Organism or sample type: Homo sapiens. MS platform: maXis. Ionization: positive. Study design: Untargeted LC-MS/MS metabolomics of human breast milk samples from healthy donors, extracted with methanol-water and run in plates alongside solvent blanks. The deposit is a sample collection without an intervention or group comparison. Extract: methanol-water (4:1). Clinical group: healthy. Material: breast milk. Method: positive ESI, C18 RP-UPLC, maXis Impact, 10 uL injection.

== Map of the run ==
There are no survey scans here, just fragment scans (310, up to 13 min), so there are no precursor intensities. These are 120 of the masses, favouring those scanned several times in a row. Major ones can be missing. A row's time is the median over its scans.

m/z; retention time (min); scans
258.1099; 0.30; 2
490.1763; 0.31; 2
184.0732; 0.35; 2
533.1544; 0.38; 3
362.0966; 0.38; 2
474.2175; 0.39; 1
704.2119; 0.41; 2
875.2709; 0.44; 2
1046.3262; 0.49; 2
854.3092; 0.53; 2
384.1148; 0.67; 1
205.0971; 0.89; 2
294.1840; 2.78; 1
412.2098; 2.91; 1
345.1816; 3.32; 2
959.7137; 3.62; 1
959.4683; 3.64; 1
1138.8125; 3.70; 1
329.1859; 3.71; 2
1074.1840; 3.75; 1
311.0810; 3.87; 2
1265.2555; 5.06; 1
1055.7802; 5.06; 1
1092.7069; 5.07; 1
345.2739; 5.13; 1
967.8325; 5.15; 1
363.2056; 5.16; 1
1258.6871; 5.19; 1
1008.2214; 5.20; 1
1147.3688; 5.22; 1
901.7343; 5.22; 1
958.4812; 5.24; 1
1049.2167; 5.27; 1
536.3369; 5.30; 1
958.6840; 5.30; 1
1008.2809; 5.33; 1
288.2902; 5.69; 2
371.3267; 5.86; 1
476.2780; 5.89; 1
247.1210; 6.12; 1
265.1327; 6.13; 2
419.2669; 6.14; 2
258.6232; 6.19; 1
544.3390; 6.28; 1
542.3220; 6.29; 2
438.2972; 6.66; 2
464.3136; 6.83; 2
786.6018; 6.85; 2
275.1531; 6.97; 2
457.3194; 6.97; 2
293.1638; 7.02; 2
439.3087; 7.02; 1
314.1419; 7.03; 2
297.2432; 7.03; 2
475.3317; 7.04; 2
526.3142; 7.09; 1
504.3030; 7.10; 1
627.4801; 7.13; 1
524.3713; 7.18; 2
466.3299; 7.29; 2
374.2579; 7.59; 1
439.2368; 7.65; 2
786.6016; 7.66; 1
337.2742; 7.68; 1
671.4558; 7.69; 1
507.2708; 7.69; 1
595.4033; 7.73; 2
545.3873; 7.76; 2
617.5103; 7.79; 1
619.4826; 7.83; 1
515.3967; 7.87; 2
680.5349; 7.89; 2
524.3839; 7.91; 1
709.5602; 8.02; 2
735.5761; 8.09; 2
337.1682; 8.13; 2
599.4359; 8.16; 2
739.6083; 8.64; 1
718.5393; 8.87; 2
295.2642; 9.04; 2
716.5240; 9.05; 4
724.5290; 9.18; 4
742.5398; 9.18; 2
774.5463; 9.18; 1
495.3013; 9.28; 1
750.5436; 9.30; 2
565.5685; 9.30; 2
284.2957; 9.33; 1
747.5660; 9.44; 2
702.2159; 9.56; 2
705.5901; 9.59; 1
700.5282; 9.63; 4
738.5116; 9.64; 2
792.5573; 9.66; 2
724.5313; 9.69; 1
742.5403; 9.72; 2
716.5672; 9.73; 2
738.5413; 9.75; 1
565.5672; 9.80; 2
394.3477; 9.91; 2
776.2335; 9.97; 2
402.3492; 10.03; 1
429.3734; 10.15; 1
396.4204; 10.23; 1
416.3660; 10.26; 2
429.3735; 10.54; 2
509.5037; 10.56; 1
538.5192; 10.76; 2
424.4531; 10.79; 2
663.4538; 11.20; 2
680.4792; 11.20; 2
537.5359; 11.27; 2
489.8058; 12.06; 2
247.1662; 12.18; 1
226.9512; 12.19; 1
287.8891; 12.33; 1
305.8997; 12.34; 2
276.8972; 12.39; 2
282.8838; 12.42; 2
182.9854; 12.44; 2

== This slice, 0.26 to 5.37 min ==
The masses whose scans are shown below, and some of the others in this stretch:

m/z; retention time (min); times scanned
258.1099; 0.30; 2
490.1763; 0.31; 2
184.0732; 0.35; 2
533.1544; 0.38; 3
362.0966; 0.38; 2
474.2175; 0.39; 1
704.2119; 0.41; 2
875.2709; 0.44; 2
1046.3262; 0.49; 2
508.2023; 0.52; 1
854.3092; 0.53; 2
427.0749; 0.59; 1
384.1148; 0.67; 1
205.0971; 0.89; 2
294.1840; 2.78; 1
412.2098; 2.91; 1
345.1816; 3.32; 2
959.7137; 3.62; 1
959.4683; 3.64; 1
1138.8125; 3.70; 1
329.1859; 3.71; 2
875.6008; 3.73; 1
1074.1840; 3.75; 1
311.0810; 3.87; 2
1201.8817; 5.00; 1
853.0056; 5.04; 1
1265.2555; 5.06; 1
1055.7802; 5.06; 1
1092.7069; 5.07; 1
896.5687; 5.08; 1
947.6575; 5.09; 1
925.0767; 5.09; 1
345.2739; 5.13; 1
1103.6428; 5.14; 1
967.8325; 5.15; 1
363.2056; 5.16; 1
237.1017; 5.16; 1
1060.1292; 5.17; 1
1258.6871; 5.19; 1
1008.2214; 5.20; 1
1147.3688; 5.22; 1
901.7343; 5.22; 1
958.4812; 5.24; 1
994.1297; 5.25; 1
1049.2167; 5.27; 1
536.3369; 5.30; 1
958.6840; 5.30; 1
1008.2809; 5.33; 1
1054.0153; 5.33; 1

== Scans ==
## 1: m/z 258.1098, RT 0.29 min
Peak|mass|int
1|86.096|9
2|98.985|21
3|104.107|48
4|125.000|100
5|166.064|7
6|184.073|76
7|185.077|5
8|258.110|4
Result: [M+H]+, C8H20NO6P, C(O)(CO)COP(=O)([O-])OCC[N+](C)(C)C, Glycero-3-phosphocholine [level 2]. Class: Glycerophospholipids.
Peaks: 86.096 C5H12N+; 98.985 H4O4P+; 104.107 C5H14NO+ choline; 125.000 C2H6O4P+; 184.073 C5H15NO4P+ phosphocholine head group; 258.110 precursor

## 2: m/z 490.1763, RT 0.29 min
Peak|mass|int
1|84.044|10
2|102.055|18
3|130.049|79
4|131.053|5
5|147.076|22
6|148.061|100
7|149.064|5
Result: Likely magnesium adduct ion: MgC17H30N4O11+.

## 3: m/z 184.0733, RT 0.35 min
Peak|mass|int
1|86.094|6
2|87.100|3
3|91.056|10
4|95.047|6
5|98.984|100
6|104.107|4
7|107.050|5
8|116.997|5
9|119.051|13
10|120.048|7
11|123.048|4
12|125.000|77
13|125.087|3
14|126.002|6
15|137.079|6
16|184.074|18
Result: Composition C5H15NO4P+; not identified further. A better scan would help confirm this.
Peaks: 98.984 H4O4P+; 104.107 C5H14NO+; 125.000 C2H6O4P+; 184.074 precursor

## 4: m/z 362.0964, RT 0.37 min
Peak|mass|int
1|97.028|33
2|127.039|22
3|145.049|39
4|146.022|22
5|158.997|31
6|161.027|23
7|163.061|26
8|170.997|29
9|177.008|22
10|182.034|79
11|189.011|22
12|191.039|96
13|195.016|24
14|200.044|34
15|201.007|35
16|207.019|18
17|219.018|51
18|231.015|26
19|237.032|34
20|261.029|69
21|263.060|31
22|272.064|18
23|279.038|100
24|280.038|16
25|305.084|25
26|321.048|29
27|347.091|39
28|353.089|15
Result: Mass differences fit C6H10O5 to 200.044, C6H12O6 to 182.034. No confident formula. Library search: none.

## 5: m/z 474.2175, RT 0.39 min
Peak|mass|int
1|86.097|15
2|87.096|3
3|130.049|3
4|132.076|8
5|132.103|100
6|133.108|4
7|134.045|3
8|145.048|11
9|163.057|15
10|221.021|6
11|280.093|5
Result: Low-mass fragments fit 132.103 C6H14NO2+, 86.097 C5H12N+. No confident formula. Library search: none.

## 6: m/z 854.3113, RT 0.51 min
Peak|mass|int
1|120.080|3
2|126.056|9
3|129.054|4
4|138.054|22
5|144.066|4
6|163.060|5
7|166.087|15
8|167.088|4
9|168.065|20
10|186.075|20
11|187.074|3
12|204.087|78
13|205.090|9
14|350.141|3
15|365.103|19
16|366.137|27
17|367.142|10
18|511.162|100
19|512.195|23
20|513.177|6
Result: Composition C32H56NO25+; not identified further. Likely class: Organooxygen compounds. A better scan would help confirm this.
Peaks: 138.054 C7H8NO2+; 144.066 C6H10NO3+; 163.060 C6H11O5+; 166.087 C9H12NO2+; 204.087 C8H14NO5+; 365.103 C21H17O6+

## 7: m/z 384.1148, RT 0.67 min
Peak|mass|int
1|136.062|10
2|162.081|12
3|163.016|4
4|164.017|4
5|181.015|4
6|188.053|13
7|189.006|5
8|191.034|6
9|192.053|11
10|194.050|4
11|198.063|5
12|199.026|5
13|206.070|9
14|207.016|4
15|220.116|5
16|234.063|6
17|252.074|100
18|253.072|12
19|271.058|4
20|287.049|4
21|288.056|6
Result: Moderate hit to S-N6-succinyladenosine, O=C(O)CC(Nc1ncnc2c1ncn2C1OC(CO)C(O)C1O)C(=O)O; C14H17N5O8 as [M+H]+. The formula is firmer than the structure. Belongs to Nucleosides, nucleotides, and analogues / Purine nucleosides.
Peaks: 136.062 C5H6N5+; 188.053 C5H8N4O4+•; 192.053 C9H8N2O3+•; 234.063 C9H8N5O3+; 252.074 C9H10N5O4+; 253.072 C13H9N4O2+

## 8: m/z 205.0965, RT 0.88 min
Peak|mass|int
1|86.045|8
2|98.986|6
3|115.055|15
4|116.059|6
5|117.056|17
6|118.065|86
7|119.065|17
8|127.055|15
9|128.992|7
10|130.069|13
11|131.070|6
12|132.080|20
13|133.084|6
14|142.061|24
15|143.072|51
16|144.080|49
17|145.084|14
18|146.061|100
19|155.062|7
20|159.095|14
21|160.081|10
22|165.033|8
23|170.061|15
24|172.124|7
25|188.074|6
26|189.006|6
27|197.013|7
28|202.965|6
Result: Composition C11H13N2O2+; not identified further. A better scan would help confirm this.

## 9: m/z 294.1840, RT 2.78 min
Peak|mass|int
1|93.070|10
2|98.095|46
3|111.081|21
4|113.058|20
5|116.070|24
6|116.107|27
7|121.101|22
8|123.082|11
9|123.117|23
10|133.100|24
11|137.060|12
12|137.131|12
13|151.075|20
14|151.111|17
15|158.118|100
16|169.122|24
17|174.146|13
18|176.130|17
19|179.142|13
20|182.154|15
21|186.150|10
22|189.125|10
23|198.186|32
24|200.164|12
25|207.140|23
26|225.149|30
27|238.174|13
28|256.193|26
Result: Low-mass fragments fit 158.118 C8H16NO2+, 123.117 C9H15+, 121.101 C9H13+, 116.070 C5H10NO2+, 111.081 C7H11O+, 93.070 C7H9+. No confident formula. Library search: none.

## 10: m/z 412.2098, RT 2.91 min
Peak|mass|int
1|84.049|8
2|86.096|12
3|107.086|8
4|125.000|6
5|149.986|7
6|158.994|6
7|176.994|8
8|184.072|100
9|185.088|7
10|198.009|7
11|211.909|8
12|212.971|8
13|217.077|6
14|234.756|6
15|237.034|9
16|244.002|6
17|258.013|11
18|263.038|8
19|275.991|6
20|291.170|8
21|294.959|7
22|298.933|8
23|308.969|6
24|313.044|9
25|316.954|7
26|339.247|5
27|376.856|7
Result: Best ion formula, uncertain: C17H35NO8P+.
Peaks: 86.096 C5H12N+; 107.086 C8H11+; 125.000 C2H6O4P+; 176.994 C5H6O5P+; 184.072 C5H15NO4P+

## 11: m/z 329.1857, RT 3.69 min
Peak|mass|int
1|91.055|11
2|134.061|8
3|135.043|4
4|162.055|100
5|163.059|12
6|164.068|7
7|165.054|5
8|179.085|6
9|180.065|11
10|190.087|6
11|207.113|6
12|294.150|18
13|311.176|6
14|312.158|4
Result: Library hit: labetalol; C19H24N2O3; [M+H]+; CC(CCc1ccccc1)NCC(O)c1ccc(O)c(C(N)=O)c1. (Benzenoids / Benzene and substituted derivatives).
Peaks: 135.043 C8H7O2+; 162.055 C9H8NO2+; 179.085 C14H11+; 190.087 C11H12NO2+; 207.113 C11H15N2O2+; 294.150 C19H20NO2+; 311.176 C19H23N2O2+

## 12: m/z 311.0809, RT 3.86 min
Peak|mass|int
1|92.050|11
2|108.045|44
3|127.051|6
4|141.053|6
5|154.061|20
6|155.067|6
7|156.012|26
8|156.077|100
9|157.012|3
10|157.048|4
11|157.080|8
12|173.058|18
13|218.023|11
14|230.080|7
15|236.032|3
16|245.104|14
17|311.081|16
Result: Likely Sulfadimethoxine, COc1cc(NS(=O)(=O)c2ccc(N)cc2)nc(OC)n1 (C12H14N4O4S, [M+H]+). Likely class: Benzene and substituted derivatives.
Possible structures for C12H14N4O4S [M+H]+ (probability): Sulfadimethoxine, COc1cc(NS(=O)(=O)c2ccc(N)cc2)nc(OC)n1 78%; sulphamoprine, COc1cc(OC)nc(NS(=O)(=O)c2ccc(N)cc2)n1 9%; Sulfadoxine, COc1ncnc(NS(=O)(=O)c2ccc(N)cc2)c1OC 5%; not listed 8%
Peaks: 92.050 C6H6N+; 108.045 C6H6NO+; 127.051 C5H7N2O2+; 154.061 C6H8N3O2+; 156.012 C6H6NO2S+; 156.077 C6H10N3O2+; 173.058 C9H7N3O+•; 218.023 C6H8N3O4S+; 245.104 C12H13N4O2+; 311.081 precursor

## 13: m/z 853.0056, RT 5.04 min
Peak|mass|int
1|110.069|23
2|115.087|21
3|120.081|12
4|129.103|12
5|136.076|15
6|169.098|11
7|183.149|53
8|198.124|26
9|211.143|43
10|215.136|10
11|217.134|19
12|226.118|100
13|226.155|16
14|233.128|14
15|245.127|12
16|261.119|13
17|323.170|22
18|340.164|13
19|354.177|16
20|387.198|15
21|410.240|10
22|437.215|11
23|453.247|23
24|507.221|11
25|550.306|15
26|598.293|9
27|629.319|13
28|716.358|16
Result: Low-mass fragments fit 136.076 C8H10NO+, 129.103 C6H13N2O+, 120.081 C8H10N+, 115.087 C5H11N2O+. No confident formula. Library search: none.

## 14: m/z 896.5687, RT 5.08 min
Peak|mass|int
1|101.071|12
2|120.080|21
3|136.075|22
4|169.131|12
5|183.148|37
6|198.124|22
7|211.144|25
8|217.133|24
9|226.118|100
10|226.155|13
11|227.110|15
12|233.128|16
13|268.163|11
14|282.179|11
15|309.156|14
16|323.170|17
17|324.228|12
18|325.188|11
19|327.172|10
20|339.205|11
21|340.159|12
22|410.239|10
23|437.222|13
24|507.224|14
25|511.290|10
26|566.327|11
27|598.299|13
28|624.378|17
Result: Low-mass fragments fit 101.071 C4H9N2O+. No confident formula. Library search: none.

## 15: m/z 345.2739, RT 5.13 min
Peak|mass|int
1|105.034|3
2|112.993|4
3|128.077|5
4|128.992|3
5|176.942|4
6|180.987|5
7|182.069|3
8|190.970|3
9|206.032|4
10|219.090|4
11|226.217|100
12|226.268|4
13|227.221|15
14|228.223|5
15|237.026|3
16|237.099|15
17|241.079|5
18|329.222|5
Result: Best ion formula, uncertain: C18H37N2O4+. A better scan would help confirm this.
Possible structures for C18H36N2O4 [M+H]+ (probability): CCCCCCCCCCCC(=O)NCCN(CCO)CC(=O)O 31%; not listed 69%
Peaks: 226.217 C14H28NO+

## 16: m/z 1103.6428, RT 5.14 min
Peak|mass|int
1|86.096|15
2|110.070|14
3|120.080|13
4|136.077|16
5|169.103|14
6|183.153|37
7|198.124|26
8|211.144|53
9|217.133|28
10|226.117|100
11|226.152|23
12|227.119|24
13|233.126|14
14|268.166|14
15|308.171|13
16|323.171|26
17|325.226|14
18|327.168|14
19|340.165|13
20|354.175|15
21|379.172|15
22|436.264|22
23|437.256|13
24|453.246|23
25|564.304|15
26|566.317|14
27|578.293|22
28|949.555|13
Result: Low-mass fragments fit 120.080 C8H10N+, 86.096 C5H12N+. No confident formula. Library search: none.

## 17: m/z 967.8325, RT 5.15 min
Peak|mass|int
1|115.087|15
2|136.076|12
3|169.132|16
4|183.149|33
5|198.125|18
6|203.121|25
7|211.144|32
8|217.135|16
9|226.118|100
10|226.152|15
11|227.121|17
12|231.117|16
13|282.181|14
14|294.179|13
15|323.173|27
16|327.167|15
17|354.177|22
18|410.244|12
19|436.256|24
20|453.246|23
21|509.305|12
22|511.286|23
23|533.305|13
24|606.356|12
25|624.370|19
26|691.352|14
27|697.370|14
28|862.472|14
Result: Low-mass fragments fit 136.076 C8H10NO+, 115.087 C5H11N2O+. No confident formula. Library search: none.

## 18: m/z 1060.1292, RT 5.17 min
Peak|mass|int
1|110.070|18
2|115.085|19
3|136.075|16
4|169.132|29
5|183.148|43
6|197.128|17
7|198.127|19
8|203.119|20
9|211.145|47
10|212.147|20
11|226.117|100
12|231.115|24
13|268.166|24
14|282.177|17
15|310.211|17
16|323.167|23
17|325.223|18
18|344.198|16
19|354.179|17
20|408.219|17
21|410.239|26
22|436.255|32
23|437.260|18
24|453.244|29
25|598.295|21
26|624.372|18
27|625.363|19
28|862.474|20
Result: No confident formula. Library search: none.

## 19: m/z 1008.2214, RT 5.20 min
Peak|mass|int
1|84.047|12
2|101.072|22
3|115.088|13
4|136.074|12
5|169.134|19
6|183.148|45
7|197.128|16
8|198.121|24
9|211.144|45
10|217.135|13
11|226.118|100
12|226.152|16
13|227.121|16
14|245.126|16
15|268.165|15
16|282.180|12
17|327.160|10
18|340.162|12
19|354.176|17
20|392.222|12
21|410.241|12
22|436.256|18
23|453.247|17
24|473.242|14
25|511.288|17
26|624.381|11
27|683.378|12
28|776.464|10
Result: Low-mass fragments fit 169.134 C9H17N2O+, 101.072 C4H9N2O+. No confident formula. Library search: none.

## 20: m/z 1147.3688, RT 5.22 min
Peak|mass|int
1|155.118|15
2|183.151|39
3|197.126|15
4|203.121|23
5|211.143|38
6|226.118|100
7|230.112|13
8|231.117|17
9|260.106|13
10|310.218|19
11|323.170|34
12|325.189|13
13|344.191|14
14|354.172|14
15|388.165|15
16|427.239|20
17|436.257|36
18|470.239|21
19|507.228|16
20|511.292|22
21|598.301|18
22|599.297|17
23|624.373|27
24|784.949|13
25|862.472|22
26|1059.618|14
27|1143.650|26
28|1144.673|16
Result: Low-mass fragments fit 155.118 C8H15N2O+. No confident formula. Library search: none.

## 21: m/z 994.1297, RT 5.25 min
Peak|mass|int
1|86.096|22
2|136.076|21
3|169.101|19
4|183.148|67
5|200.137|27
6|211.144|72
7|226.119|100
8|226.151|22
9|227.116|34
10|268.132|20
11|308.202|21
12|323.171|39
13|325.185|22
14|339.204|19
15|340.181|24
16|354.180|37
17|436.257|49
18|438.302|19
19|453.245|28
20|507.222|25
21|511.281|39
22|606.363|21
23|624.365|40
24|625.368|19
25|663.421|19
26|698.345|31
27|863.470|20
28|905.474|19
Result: Low-mass fragments fit 169.101 C13H13+, 86.096 C5H12N+. No confident formula. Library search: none.

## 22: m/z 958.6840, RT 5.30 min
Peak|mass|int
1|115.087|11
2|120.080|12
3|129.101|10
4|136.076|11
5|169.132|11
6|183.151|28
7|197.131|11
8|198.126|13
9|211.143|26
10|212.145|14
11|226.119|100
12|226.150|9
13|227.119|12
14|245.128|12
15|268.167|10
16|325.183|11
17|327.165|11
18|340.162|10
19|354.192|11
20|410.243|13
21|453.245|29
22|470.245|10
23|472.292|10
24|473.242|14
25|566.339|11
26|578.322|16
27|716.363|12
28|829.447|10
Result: Low-mass fragments fit 136.076 C8H10NO+, 120.080 C8H10N+, 115.087 C5H11N2O+. No confident formula. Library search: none.

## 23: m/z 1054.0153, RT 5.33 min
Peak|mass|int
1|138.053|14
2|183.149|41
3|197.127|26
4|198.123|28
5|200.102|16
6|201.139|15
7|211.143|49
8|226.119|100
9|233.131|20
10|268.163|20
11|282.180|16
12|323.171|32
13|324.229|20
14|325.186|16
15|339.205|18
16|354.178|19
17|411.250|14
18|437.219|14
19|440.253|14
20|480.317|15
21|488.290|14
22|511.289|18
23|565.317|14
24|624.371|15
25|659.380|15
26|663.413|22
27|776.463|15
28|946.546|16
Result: No confident formula. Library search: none.

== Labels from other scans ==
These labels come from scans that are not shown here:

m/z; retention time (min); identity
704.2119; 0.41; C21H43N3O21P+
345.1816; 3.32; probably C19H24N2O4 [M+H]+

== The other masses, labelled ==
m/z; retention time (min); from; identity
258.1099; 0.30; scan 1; putatively Glycero-3-phosphocholine, C8H20NO6P [M+H]+
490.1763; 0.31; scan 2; probably a magnesium adduct ion
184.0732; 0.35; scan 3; probably C5H15NO4P+
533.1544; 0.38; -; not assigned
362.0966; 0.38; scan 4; not assigned
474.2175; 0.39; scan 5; not assigned
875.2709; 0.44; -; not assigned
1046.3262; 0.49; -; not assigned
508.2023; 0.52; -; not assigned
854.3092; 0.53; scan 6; probably C32H56NO25+
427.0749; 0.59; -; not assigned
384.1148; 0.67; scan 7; tentatively S-N6-succinyladenosine or an isomer, C14H17N5O8 [M+H]+
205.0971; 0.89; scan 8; probably C11H13N2O2+
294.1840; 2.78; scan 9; not assigned
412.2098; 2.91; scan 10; tentatively C17H35NO8P+
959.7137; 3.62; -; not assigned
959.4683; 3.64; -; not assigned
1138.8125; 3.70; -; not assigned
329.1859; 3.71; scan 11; putatively labetalol, C19H24N2O3 [M+H]+
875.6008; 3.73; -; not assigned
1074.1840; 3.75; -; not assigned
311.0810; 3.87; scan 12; likely Sulfadimethoxine, C12H14N4O4S [M+H]+, often an added standard
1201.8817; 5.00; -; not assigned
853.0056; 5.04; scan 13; not assigned
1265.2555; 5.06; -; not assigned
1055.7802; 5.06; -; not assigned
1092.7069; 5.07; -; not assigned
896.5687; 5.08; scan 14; not assigned
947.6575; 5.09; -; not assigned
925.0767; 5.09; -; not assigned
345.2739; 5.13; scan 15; tentatively C18H37N2O4+
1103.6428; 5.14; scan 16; not assigned
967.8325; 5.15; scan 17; not assigned
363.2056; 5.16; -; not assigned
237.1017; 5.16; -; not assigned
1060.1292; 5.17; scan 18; not assigned
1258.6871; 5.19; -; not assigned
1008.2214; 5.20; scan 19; not assigned
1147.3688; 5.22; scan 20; not assigned
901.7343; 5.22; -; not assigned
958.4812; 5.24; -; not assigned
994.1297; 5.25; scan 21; not assigned
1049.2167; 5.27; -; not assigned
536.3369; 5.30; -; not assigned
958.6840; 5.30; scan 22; not assigned
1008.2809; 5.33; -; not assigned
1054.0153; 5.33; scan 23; not assigned